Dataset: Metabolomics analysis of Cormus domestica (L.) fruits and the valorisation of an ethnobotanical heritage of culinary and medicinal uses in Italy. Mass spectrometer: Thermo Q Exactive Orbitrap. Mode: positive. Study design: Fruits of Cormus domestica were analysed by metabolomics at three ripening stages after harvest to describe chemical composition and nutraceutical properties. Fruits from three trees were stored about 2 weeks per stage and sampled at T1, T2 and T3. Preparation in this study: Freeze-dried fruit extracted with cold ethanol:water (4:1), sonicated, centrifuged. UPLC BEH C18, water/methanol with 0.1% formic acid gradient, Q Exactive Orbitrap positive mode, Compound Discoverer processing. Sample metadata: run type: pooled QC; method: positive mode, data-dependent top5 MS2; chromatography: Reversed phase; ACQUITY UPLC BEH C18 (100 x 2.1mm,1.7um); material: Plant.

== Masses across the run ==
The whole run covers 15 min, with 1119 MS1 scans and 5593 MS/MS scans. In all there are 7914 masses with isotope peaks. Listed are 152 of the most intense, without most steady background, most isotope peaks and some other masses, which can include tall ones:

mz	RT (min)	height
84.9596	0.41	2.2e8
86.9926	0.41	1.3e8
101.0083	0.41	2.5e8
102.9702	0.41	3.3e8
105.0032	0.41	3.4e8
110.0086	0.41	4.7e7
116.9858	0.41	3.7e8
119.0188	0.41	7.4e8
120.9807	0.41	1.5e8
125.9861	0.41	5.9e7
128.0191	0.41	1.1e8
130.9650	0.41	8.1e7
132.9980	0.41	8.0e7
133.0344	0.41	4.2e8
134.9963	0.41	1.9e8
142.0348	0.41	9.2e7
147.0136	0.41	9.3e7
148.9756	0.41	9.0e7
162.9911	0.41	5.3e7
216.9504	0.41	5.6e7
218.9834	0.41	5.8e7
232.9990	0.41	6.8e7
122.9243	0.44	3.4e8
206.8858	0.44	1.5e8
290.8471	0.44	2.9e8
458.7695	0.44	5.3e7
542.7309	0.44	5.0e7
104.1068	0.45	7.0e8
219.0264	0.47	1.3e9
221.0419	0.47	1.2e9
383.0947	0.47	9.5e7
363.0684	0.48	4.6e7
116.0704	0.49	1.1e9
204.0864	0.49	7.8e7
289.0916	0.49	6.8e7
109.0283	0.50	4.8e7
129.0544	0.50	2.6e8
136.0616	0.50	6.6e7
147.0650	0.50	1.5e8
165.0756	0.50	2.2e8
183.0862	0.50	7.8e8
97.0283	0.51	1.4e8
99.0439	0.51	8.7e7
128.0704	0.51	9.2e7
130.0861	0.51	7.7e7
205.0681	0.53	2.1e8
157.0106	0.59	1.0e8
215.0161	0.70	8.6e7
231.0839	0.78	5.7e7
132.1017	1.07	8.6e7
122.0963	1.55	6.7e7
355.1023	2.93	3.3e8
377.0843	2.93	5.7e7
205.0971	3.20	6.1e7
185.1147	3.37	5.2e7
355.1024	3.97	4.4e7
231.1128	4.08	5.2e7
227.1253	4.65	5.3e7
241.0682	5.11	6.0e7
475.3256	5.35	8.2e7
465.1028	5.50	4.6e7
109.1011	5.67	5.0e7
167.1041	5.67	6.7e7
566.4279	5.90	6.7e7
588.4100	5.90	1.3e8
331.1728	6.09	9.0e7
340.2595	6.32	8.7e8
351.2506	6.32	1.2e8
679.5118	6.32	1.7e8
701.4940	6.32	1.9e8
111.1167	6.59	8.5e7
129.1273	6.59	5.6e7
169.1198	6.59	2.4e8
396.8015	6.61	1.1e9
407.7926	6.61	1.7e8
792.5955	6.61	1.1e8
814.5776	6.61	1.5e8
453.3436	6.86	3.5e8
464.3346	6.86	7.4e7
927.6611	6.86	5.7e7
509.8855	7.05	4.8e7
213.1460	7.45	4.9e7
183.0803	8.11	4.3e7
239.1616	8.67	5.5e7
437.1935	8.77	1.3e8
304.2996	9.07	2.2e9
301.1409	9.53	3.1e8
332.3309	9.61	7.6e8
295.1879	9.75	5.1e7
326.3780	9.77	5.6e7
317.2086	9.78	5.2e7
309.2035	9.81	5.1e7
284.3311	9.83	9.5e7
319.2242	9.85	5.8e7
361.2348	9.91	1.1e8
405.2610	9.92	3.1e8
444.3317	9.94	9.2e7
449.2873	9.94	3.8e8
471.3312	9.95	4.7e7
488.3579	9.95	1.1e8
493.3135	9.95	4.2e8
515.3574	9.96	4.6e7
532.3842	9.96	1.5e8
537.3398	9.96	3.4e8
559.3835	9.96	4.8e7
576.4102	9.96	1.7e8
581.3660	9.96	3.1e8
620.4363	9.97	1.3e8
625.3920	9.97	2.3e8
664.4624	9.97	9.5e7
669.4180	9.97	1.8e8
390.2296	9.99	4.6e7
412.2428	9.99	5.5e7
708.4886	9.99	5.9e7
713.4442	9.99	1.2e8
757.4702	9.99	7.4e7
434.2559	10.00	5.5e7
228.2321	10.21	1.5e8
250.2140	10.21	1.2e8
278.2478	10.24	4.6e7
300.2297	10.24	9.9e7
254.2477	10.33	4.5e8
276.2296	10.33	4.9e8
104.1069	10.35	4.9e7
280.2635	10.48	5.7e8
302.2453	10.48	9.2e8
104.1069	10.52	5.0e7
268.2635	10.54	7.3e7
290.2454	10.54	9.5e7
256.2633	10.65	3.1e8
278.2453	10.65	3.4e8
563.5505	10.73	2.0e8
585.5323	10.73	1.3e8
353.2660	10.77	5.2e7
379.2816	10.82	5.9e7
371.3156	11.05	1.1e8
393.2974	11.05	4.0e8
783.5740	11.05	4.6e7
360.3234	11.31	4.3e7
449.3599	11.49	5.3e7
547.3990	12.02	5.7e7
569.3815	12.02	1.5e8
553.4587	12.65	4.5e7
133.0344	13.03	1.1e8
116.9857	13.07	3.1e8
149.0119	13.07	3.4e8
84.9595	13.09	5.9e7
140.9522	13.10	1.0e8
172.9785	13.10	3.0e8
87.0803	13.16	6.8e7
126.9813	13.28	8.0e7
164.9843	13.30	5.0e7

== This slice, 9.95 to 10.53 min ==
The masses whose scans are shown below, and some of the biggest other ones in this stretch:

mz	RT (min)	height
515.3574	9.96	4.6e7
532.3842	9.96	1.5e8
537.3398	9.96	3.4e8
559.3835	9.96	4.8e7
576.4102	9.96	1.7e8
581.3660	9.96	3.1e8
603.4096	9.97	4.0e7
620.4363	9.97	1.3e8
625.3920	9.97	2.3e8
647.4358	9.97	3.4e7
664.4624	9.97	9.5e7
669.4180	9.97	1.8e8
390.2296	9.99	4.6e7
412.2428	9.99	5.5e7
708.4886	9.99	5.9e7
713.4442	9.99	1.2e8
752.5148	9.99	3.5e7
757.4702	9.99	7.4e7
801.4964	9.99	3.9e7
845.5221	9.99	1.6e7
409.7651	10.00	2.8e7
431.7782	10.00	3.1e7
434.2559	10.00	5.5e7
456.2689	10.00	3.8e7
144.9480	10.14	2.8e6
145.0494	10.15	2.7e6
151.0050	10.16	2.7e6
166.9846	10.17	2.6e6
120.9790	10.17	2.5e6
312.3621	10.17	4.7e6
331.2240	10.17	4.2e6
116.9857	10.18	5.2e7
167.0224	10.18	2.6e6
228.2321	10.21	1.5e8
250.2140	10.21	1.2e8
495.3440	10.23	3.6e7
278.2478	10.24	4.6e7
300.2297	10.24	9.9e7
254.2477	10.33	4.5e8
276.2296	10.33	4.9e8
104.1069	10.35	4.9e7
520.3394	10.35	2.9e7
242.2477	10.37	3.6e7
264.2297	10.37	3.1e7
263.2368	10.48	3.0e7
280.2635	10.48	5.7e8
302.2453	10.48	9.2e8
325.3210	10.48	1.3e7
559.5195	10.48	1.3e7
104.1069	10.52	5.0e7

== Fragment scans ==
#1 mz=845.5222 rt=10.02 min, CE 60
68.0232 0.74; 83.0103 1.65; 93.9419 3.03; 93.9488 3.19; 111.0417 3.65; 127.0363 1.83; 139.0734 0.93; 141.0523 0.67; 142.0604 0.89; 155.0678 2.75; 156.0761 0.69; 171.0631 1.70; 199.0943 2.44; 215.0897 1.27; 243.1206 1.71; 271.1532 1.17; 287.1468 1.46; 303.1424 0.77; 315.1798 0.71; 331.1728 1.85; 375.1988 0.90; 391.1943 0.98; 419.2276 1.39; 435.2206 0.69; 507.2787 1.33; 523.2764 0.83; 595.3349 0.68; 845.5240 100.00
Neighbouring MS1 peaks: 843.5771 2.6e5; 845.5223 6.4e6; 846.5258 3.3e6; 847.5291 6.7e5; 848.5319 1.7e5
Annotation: Ion C42H78NaO15+, likely [M+Na]+ of C42H78O15; structure open.
Fragment ions: 845.5240 = precursor; 523.2764 = C24H43O12+; 507.2787 = C22H44NaO11+; 435.2206 = C18H36NaO10+; 419.2276 = C20H35O9+; 391.1943 = C16H32NaO9+; 375.1988 = C16H32NaO8+; 331.1728 = C14H28NaO7+; 315.1798 = C16H27O6+; 303.1424 = C12H24NaO7+; 287.1468 = C12H24NaO6+; 243.1206 = C10H20NaO5+; 215.0897 = C8H16NaO5+; 199.0943 = C8H16NaO4+; 171.0631 = C6H12NaO4+; 155.0678 = C6H12NaO3+; 141.0523 = C5H10NaO3+; 139.0734 = C6H12NaO2+; 127.0363 = C4H8NaO3+; 111.0417 = C4H8NaO2+; 83.0103 = C2H4NaO2+
Ranked candidates for C42H78O15 [M+Na]+: Triton X-100.14, CC(C)(C)CC(C)(C)c1ccc(OCCOCCOCCOCCOCCOCCOCCOCCOCCOCCOCCOCCOCCOCCO)cc1, p=0.29; CCCCCCCCc1ccc(OCCOCCOCCOCCOCCOCCOCCOCCOCCOCCOCCOCCOCCOCCO)cc1, p=0.16; something else, p=0.55

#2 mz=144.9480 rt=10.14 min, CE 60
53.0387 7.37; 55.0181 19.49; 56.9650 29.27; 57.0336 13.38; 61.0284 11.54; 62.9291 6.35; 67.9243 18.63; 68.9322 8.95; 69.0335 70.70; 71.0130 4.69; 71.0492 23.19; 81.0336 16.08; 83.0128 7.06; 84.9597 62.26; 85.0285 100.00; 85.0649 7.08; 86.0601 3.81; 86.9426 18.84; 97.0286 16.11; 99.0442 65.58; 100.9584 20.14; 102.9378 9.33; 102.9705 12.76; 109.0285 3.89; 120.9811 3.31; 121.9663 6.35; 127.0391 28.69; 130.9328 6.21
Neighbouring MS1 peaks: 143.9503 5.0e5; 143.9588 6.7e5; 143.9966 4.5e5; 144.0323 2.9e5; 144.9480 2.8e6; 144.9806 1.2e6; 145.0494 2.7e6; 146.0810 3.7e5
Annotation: Likely inorganic or metal-containing ion. The spectrum may be mixed.

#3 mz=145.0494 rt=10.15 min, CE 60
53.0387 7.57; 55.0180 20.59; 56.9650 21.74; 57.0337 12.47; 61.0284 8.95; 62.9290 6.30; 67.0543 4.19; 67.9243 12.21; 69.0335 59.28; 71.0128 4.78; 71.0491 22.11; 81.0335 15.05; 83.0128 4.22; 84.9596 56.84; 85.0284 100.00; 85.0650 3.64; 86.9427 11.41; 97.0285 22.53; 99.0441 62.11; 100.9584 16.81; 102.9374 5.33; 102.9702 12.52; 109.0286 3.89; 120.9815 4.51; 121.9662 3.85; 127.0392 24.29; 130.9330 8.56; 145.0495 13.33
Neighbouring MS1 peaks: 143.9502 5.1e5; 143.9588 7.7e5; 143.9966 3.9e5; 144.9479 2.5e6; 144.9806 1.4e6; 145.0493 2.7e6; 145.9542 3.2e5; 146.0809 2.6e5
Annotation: Composition C6H9O4+; not identified further.
Fragment ions: 145.0495 = precursor; 127.0392 = C6H7O3+ loss of H2O; 99.0441 = C5H7O2+ loss of CH2O2; 97.0285 = C5H5O2+ loss of CH4O2; 85.0284 = C4H5O2+ loss of C2H4O2; 83.0128 = C4H3O2+ loss of C2H6O2; 81.0335 = C5H5O+ loss of CH2O2 + H2O; 71.0491 = C4H7O+ loss of C2H2O3; 71.0128 = C3H3O2+ loss of C3H6O2; 69.0335 = C4H5O+ loss of C2H4O3; 67.0543 = C5H7+ loss of CH2O4; 61.0284 = C2H5O2+ loss of C4H4O2; 57.0337 = C3H5O+ loss of C3H4O3; 55.0180 = C3H3O+ loss of C3H6O3; 53.0387 = C4H5+ loss of C2H4O4

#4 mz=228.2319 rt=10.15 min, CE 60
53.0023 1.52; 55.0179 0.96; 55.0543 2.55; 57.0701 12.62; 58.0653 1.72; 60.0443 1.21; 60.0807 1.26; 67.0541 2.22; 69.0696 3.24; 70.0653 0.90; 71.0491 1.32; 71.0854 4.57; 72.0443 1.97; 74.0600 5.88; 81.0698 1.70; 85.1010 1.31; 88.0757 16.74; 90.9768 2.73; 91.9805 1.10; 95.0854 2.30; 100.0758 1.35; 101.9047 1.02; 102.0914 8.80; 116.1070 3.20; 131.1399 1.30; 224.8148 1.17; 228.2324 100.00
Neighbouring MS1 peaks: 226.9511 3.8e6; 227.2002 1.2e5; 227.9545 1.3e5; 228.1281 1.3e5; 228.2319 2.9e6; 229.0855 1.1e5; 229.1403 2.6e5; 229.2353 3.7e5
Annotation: [M+H]+ of C14H29NO; probably Tetradecanamide, CCCCCCCCCCCCCC(N)=O or a near isomer. Likely class: Fatty Acyls.
Fragment ions: 228.2324 = precursor; 116.1070 = C6H14NO+; 102.0914 = C5H12NO+; 100.0758 = C5H10NO+; 95.0854 = C7H11+; 88.0757 = C4H10NO+; 85.1010 = C6H13+; 81.0698 = C6H9+; 74.0600 = C3H8NO+; 72.0443 = C3H6NO+; 71.0854 = C5H11+; 71.0491 = C4H7O+; 70.0653 = C4H8N+; 69.0696 = C5H9+; 67.0541 = C5H7+; 60.0807 = C3H10N+; 60.0443 = C2H6NO+; 58.0653 = C3H8N+; 57.0701 = C4H9+; 55.0543 = C4H7+; 55.0179 = C3H3O+

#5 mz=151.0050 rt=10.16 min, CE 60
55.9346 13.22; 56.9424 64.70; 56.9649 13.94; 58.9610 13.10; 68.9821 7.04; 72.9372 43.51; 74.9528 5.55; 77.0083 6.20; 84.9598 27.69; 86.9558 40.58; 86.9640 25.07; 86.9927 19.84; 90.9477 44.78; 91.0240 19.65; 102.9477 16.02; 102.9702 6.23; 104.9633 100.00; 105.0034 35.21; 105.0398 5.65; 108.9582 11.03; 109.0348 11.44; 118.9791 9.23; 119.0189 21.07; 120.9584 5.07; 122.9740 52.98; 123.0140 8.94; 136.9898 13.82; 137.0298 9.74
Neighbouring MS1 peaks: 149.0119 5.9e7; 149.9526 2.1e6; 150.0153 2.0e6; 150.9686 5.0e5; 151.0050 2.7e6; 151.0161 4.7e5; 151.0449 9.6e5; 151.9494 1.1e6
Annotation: Likely inorganic or metal-containing ion. The spectrum may be mixed.

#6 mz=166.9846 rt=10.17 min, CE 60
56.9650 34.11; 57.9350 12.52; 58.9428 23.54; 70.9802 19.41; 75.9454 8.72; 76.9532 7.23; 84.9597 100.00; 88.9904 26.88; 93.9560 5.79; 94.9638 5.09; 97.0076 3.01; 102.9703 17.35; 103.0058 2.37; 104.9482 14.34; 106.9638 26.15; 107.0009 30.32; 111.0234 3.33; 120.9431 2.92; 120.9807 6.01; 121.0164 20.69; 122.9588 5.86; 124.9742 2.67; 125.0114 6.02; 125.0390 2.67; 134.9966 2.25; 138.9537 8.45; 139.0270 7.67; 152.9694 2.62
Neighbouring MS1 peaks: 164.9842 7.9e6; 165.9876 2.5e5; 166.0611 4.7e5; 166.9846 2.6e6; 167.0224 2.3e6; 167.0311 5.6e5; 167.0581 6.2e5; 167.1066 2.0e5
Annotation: Likely inorganic or metal-containing ion. The spectrum may be mixed.

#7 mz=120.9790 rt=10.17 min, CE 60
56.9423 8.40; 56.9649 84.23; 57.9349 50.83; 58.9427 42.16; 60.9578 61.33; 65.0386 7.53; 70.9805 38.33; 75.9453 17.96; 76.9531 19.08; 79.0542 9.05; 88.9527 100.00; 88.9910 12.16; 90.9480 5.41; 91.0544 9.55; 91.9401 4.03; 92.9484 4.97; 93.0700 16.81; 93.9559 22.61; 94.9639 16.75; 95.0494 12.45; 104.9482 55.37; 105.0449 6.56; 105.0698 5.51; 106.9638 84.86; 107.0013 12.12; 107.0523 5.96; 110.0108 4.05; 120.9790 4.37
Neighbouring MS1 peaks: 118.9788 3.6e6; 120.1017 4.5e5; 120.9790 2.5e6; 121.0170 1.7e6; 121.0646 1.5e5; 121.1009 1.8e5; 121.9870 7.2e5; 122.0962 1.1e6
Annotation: Likely inorganic or metal-containing ion.

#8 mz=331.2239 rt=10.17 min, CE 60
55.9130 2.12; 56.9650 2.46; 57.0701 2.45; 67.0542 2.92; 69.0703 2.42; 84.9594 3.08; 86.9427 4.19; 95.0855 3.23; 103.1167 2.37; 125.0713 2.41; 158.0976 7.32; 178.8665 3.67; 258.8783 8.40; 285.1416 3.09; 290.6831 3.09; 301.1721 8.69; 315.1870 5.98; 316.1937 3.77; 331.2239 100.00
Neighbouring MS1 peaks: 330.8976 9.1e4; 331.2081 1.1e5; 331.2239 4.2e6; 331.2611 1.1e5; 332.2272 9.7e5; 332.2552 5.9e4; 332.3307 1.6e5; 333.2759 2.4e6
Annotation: Composition C19H32NaO3+; not identified further. Another ion of the same compound would help confirm this.

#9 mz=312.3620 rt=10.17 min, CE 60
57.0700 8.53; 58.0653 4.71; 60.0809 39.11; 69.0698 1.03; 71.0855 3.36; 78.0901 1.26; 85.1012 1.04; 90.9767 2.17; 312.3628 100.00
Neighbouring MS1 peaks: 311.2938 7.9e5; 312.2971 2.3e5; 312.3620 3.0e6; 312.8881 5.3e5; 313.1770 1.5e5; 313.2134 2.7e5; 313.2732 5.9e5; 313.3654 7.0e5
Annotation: Composition C21H46N+; not identified further. Likely class: Organonitrogen compounds.
Fragment ions: 312.3628 = precursor; 71.0855 = C5H11+; 60.0809 = C3H10N+; 58.0653 = C3H8N+; 57.0700 = C4H9+

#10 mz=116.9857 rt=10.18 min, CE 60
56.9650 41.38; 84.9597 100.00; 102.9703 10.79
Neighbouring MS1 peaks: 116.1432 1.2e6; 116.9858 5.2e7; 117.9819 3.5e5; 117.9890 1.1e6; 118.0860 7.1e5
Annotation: Likely inorganic or metal-containing ion.

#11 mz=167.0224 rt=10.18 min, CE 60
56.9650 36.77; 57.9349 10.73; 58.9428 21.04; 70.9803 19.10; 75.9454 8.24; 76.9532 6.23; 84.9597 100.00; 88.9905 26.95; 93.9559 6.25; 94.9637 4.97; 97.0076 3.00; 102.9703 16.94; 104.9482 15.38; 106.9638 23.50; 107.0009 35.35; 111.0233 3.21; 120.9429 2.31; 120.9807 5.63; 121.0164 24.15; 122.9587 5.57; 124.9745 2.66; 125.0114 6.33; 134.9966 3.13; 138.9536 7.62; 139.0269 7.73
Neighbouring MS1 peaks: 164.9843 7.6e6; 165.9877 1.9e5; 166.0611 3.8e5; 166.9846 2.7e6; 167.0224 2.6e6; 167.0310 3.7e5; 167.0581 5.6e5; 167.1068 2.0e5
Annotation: Likely inorganic or metal-containing ion. The spectrum may be mixed.

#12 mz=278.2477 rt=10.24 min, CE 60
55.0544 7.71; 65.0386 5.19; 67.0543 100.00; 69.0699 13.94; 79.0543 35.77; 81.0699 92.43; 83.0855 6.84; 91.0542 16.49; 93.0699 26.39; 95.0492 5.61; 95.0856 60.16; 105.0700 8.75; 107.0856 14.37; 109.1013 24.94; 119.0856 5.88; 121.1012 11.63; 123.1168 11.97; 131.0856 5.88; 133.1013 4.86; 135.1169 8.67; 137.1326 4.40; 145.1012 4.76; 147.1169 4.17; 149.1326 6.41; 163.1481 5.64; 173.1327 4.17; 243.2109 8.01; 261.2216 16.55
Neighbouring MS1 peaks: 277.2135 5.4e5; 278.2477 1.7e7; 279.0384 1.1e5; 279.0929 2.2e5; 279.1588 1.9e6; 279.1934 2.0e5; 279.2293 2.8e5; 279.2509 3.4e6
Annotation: Composition C18H32NO+; not identified further.
Fragment ions: 261.2216 = C18H29O+ loss of NH3; 243.2109 = C18H27+ loss of H2O + NH3; 163.1481 = C12H19+; 149.1326 = C11H17+; 147.1169 = C11H15+; 145.1012 = C11H13+; 137.1326 = C10H17+; 135.1169 = C10H15+; 133.1013 = C10H13+; 131.0856 = C10H11+; 123.1168 = C9H15+; 121.1012 = C9H13+; 119.0856 = C9H11+; 109.1013 = C8H13+; 107.0856 = C8H11+; 105.0700 = C8H9+; 95.0856 = C7H11+; 95.0492 = C6H7O+; 93.0699 = C7H9+; 91.0542 = C7H7+; 83.0855 = C6H11+; 81.0699 = C6H9+; 79.0543 = C6H7+; 69.0699 = C5H9+; 67.0543 = C5H7+; 65.0386 = C5H5+; 55.0544 = C4H7+

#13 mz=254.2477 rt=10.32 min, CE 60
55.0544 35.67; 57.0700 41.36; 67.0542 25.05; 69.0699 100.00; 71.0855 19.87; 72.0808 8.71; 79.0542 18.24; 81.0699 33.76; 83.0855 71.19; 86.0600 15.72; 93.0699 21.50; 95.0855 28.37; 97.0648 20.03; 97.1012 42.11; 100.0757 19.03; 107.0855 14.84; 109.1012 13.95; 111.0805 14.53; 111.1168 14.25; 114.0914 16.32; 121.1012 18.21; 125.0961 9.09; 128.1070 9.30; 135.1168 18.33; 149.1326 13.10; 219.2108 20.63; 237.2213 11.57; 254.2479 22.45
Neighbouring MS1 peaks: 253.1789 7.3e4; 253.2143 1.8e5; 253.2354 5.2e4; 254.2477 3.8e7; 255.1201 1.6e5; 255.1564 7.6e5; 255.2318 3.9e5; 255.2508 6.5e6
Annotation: Composition C16H32NO+; not identified further.
Fragment ions: 254.2479 = precursor; 237.2213 = C16H29O+ loss of NH3; 219.2108 = C16H27+ loss of H2O + NH3; 135.1168 = C10H15+; 128.1070 = C7H14NO+; 125.0961 = C8H13O+; 121.1012 = C9H13+; 114.0914 = C6H12NO+; 111.1168 = C8H15+; 111.0805 = C7H11O+; 109.1012 = C8H13+; 107.0855 = C8H11+; 100.0757 = C5H10NO+; 97.1012 = C7H13+; 97.0648 = C6H9O+; 95.0855 = C7H11+; 93.0699 = C7H9+; 86.0600 = C4H8NO+; 83.0855 = C6H11+; 81.0699 = C6H9+; 79.0542 = C6H7+; 72.0808 = C4H10N+; 71.0855 = C5H11+; 69.0699 = C5H9+; 67.0542 = C5H7+; 57.0700 = C4H9+; 55.0544 = C4H7+

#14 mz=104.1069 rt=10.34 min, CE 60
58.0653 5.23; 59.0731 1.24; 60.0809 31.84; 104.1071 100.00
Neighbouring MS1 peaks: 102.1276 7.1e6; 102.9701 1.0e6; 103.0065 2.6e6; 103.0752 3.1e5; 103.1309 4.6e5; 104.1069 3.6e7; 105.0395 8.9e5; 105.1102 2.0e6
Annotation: Composition C5H14NO+; not identified further. Likely class: Organonitrogen compounds. Possibly formed in the source.
Fragment ions: 104.1071 = precursor; 60.0809 = C3H10N+ loss of C2H4O; 58.0653 = C3H8N+ loss of C2H6O

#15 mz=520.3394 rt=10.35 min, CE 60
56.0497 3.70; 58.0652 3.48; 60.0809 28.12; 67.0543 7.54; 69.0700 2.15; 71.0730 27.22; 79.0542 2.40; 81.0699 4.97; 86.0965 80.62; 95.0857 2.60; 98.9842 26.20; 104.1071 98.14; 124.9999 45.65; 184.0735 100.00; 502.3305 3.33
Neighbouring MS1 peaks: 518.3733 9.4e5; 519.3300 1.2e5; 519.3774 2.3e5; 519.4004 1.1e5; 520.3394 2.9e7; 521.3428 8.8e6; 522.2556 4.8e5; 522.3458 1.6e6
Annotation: Lipid: LPC 18:2 (C26H50NO7P, [M+H]+).
Fragment ions: 184.0735 = C5H15NO4P+; 124.9999 = C2H6O4P+; 104.1071 = C5H14NO+; 98.9842 = H4O4P+; 86.0965 = C5H12N+; 81.0699 = C6H9+; 67.0543 = C5H7+; 60.0809 = C3H10N+

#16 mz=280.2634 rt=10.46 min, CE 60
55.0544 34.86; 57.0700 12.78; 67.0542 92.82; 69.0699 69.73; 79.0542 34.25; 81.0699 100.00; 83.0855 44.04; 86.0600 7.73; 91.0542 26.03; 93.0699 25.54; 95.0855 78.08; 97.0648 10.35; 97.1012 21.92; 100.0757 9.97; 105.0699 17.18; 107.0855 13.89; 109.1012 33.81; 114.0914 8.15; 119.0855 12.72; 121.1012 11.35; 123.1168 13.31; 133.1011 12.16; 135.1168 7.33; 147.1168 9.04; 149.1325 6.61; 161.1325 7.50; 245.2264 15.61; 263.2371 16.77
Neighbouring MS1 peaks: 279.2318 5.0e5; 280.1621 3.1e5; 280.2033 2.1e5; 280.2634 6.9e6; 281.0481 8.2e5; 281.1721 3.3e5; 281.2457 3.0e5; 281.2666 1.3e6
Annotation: Composition C18H34NO+; not identified further. Likely class: Fatty Acyls.
Fragment ions: 263.2371 = C18H31O+ loss of NH3; 245.2264 = C18H29+ loss of H2O + NH3; 149.1325 = C11H17+; 147.1168 = C11H15+; 135.1168 = C10H15+; 133.1011 = C10H13+; 123.1168 = C9H15+; 121.1012 = C9H13+; 119.0855 = C9H11+; 114.0914 = C6H12NO+; 109.1012 = C8H13+; 107.0855 = C8H11+; 105.0699 = C8H9+; 100.0757 = C5H10NO+; 97.1012 = C7H13+; 97.0648 = C6H9O+; 95.0855 = C7H11+; 93.0699 = C7H9+; 91.0542 = C7H7+; 86.0600 = C4H8NO+; 83.0855 = C6H11+; 81.0699 = C6H9+; 79.0542 = C6H7+; 69.0699 = C5H9+; 67.0542 = C5H7+; 57.0700 = C4H9+; 55.0544 = C4H7+

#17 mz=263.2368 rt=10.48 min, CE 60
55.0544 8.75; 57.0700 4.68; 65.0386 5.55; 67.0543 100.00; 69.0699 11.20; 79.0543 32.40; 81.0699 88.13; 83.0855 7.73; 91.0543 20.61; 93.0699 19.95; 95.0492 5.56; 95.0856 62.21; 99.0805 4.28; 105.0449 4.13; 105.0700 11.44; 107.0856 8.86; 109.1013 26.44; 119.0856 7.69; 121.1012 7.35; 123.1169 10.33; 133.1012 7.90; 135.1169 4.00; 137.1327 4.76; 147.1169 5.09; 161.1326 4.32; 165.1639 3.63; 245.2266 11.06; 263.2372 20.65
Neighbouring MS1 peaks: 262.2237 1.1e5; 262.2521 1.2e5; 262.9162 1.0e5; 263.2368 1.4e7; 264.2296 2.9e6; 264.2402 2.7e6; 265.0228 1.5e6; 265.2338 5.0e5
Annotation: Elutes with scan 16, and the two masses fit one molecule, C18H33NO, as [M+H]+ there and [M+H-NH3]+ here. That would make the ion C18H31O+.
Fragment ions: 263.2372 = precursor; 245.2266 = C18H29+ loss of H2O; 161.1326 = C12H17+; 147.1169 = C11H15+; 137.1327 = C10H17+; 135.1169 = C10H15+; 133.1012 = C10H13+; 123.1169 = C9H15+; 121.1012 = C9H13+; 119.0856 = C9H11+; 109.1013 = C8H13+; 107.0856 = C8H11+; 105.0700 = C8H9+; 99.0805 = C6H11O+; 95.0856 = C7H11+; 95.0492 = C6H7O+; 93.0699 = C7H9+; 91.0543 = C7H7+; 83.0855 = C6H11+; 81.0699 = C6H9+; 79.0543 = C6H7+; 69.0699 = C5H9+; 67.0543 = C5H7+; 65.0386 = C5H5+; 57.0700 = C4H9+; 55.0544 = C4H7+

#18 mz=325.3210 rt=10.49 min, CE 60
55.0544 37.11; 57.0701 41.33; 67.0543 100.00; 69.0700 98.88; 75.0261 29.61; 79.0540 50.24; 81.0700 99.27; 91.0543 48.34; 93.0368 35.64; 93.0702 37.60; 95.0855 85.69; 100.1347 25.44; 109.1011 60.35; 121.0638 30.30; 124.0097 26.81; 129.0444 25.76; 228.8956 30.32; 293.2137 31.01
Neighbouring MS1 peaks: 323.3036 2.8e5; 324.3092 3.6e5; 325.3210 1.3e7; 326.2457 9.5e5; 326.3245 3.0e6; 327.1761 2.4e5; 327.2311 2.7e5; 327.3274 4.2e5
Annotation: Best formula C20H40N2O as [M+H]+; not identified further.
Fragment ions: 109.1011 = C8H13+; 95.0855 = C7H11+; 93.0702 = C7H9+; 91.0543 = C7H7+; 81.0700 = C6H9+; 79.0540 = C6H7+; 69.0700 = C5H9+; 67.0543 = C5H7+; 57.0701 = C4H9+; 55.0544 = C4H7+

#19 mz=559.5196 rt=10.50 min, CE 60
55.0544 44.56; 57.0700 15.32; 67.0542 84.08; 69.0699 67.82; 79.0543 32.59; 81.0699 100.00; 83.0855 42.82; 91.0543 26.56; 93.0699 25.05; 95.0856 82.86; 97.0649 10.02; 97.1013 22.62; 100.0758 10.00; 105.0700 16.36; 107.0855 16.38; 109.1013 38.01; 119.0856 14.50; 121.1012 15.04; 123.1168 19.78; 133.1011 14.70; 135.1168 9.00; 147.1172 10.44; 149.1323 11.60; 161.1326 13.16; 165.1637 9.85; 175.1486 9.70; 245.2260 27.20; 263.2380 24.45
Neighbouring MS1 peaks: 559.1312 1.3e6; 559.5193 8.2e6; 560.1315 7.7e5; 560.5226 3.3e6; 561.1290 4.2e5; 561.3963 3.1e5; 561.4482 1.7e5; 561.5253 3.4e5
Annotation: Elutes with scan 16, and together they fit one molecule, C18H33NO, as [M+H]+ there and [2M+H]+ here. That would make the ion C36H67N2O2+.
Fragment ions: 263.2380 = C18H31O+; 245.2260 = C18H29+; 175.1486 = C13H19+; 165.1637 = C12H21+; 161.1326 = C12H17+; 149.1323 = C11H17+; 147.1172 = C11H15+; 135.1168 = C10H15+; 133.1011 = C10H13+; 123.1168 = C9H15+; 121.1012 = C9H13+; 119.0856 = C9H11+; 109.1013 = C8H13+; 107.0855 = C8H11+; 105.0700 = C8H9+; 100.0758 = C5H10NO+; 97.1013 = C7H13+; 97.0649 = C6H9O+; 95.0856 = C7H11+; 93.0699 = C7H9+; 91.0543 = C7H7+; 83.0855 = C6H11+; 81.0699 = C6H9+; 79.0543 = C6H7+; 69.0699 = C5H9+; 67.0542 = C5H7+; 57.0700 = C4H9+; 55.0544 = C4H7+

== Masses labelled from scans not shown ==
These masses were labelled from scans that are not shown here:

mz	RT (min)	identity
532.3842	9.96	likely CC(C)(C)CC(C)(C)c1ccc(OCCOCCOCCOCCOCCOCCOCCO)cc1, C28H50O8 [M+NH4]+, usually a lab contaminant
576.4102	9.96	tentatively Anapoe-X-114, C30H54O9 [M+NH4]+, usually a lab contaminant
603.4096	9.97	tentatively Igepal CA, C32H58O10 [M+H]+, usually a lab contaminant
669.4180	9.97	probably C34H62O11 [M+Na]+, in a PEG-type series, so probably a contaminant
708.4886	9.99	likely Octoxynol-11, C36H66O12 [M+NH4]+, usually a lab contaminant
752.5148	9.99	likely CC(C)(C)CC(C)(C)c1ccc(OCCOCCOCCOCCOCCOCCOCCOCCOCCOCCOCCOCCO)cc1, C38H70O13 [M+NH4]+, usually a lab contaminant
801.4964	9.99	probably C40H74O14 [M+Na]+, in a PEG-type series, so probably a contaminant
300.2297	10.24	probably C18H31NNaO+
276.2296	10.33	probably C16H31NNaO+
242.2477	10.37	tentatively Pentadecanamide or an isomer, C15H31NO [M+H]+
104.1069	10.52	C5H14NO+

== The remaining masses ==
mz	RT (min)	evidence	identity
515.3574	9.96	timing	probably [M+H]+ of the molecule that gives 532.3842 (C28H50O8), usually a lab contaminant
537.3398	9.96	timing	probably [M+Na]+ of the molecule that gives 532.3842 (C28H50O8), usually a lab contaminant
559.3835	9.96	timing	probably [M+H]+ of the molecule that gives 576.4102 (tentatively Anapoe-X-114), usually a lab contaminant
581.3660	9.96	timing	probably [M+Na]+ of the molecule that gives 576.4102 (tentatively Anapoe-X-114), usually a lab contaminant
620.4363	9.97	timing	probably [M+NH4]+ of the molecule that gives 603.4096 (tentatively Igepal CA), usually a lab contaminant
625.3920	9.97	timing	probably [M+Na]+ of the molecule that gives 603.4096 (tentatively Igepal CA), usually a lab contaminant
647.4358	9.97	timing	probably [M+H]+ of the molecule that gives 669.4180 (C34H62O11), in a PEG-type series, so probably a contaminant
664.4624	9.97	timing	probably [M+NH4]+ of the molecule that gives 669.4180 (C34H62O11), in a PEG-type series, so probably a contaminant
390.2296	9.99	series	probably an ethoxylated polymer, one of a series with steps of C2H4O
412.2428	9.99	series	probably an ethoxylated polymer, one of a series with steps of C2H4O
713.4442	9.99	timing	probably [M+Na]+ of the molecule that gives 708.4886 (likely Octoxynol-11), usually a lab contaminant
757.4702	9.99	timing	probably [M+Na]+ of the molecule that gives 752.5148 (C38H70O13), usually a lab contaminant
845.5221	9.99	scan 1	probably C42H78O15 [M+Na]+, in a PEG-type series, so probably a contaminant
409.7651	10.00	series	probably an ethoxylated polymer, one of a series with steps of C2H4O
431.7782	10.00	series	probably an ethoxylated polymer, one of a series with steps of C2H4O
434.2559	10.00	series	probably an ethoxylated polymer, one of a series with steps of C2H4O
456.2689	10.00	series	probably an ethoxylated polymer, one of a series with steps of C2H4O
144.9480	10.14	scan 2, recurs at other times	probably an inorganic or metal-containing ion (perhaps background, or a peak's tail)
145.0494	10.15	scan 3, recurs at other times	C6H9O4+ (perhaps background, or a peak's tail)
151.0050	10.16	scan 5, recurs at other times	probably an inorganic or metal-containing ion (perhaps background, or a peak's tail)
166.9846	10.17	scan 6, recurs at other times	probably an inorganic or metal-containing ion (perhaps background, or a peak's tail)
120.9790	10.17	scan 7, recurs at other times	probably an inorganic or metal-containing ion (perhaps background, or a peak's tail)
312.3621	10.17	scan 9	C21H46N+
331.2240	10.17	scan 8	probably C19H32NaO3+
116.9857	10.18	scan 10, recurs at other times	probably an inorganic or metal-containing ion (perhaps background, or a peak's tail)
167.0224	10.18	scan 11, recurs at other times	probably an inorganic or metal-containing ion (perhaps background, or a peak's tail)
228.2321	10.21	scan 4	likely Tetradecanamide or an isomer, C14H29NO [M+H]+, usually a lab contaminant
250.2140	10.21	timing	probably [M+Na]+ of the molecule that gives 228.2321 (likely Tetradecanamide or an isomer), usually a lab contaminant
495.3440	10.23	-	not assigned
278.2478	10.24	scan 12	C18H32NO+
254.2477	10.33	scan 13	C16H32NO+
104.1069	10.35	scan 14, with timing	C5H14NO+, probably an in-source fragment of the molecule that gives 520.3394 (LPC 18:2)
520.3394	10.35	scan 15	LPC 18:2, C26H50NO7P [M+H]+
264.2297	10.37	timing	probably [M+Na]+ of the molecule that gives 242.2477 (tentatively Pentadecanamide or an isomer)
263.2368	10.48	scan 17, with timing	probably [M+H-NH3]+ of the molecule that gives 280.2635 (C18H33NO)
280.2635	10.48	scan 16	C18H34NO+, which with 302.2453, 559.5195 and 263.2368 fits [M+H]+ of C18H33NO
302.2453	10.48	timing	probably [M+Na]+ of the molecule that gives 280.2635 (C18H33NO)
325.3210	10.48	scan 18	probably C20H40N2O [M+H]+
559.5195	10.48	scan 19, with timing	probably [2M+H]+ of the molecule that gives 280.2635 (C18H33NO)

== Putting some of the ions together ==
- At 9.96 min, 3 masses probably come from one molecule, likely CC(C)(C)CC(C)(C)c1ccc(OCCOCCOCCOCCOCCOCCOCCO)cc1 (C28H50O8), usually a lab contaminant: 532.3842 [M+NH4]+, 515.3574 [M+H]+ and 537.3398 [M+Na]+.
- At 9.96 min, 3 masses probably come from one molecule, tentatively Anapoe-X-114 (C30H54O9), usually a lab contaminant: 576.4102 [M+NH4]+, 559.3835 [M+H]+ and 581.3660 [M+Na]+.
- At 9.97 min, 3 masses probably come from one molecule, tentatively Igepal CA (C32H58O10), usually a lab contaminant: 603.4096 [M+H]+, 625.3920 [M+Na]+ and 620.4363 [M+NH4]+.
- At 9.97 min, 3 masses probably come from one molecule, C34H62O11, in a PEG-type series, so probably a contaminant: 669.4180 [M+Na]+, 647.4358 [M+H]+ and 664.4624 [M+NH4]+.
- At 9.99 min, 2 masses probably come from one molecule, likely Octoxynol-11 (C36H66O12), usually a lab contaminant: 708.4886 [M+NH4]+ and 713.4442 [M+Na]+.
- At 9.99 min, 2 masses probably come from one molecule, likely CC(C)(C)CC(C)(C)c1ccc(OCCOCCOCCOCCOCCOCCOCCOCCOCCOCCOCCOCCO)cc1 (C38H70O13), usually a lab contaminant: 752.5148 [M+NH4]+ and 757.4702 [M+Na]+.
- At 10.21 min, 2 masses probably come from one molecule, likely Tetradecanamide or an isomer (C14H29NO), usually a lab contaminant: 228.2321 [M+H]+ and 250.2140 [M+Na]+.
- At 10.35 min, 2 masses probably come from one molecule, LPC 18:2 (C26H50NO7P): 520.3394 [M+H]+ and 104.1069 fragment.
- At 10.37 min, 2 masses probably come from one molecule, tentatively Pentadecanamide or an isomer (C15H31NO): 242.2477 [M+H]+ and 264.2297 [M+Na]+.
- At 10.48 min, 4 masses probably come from one molecule, C18H33NO: 280.2635 [M+H]+, 302.2453 [M+Na]+, 559.5195 [2M+H]+ and 263.2368 [M+H-NH3]+.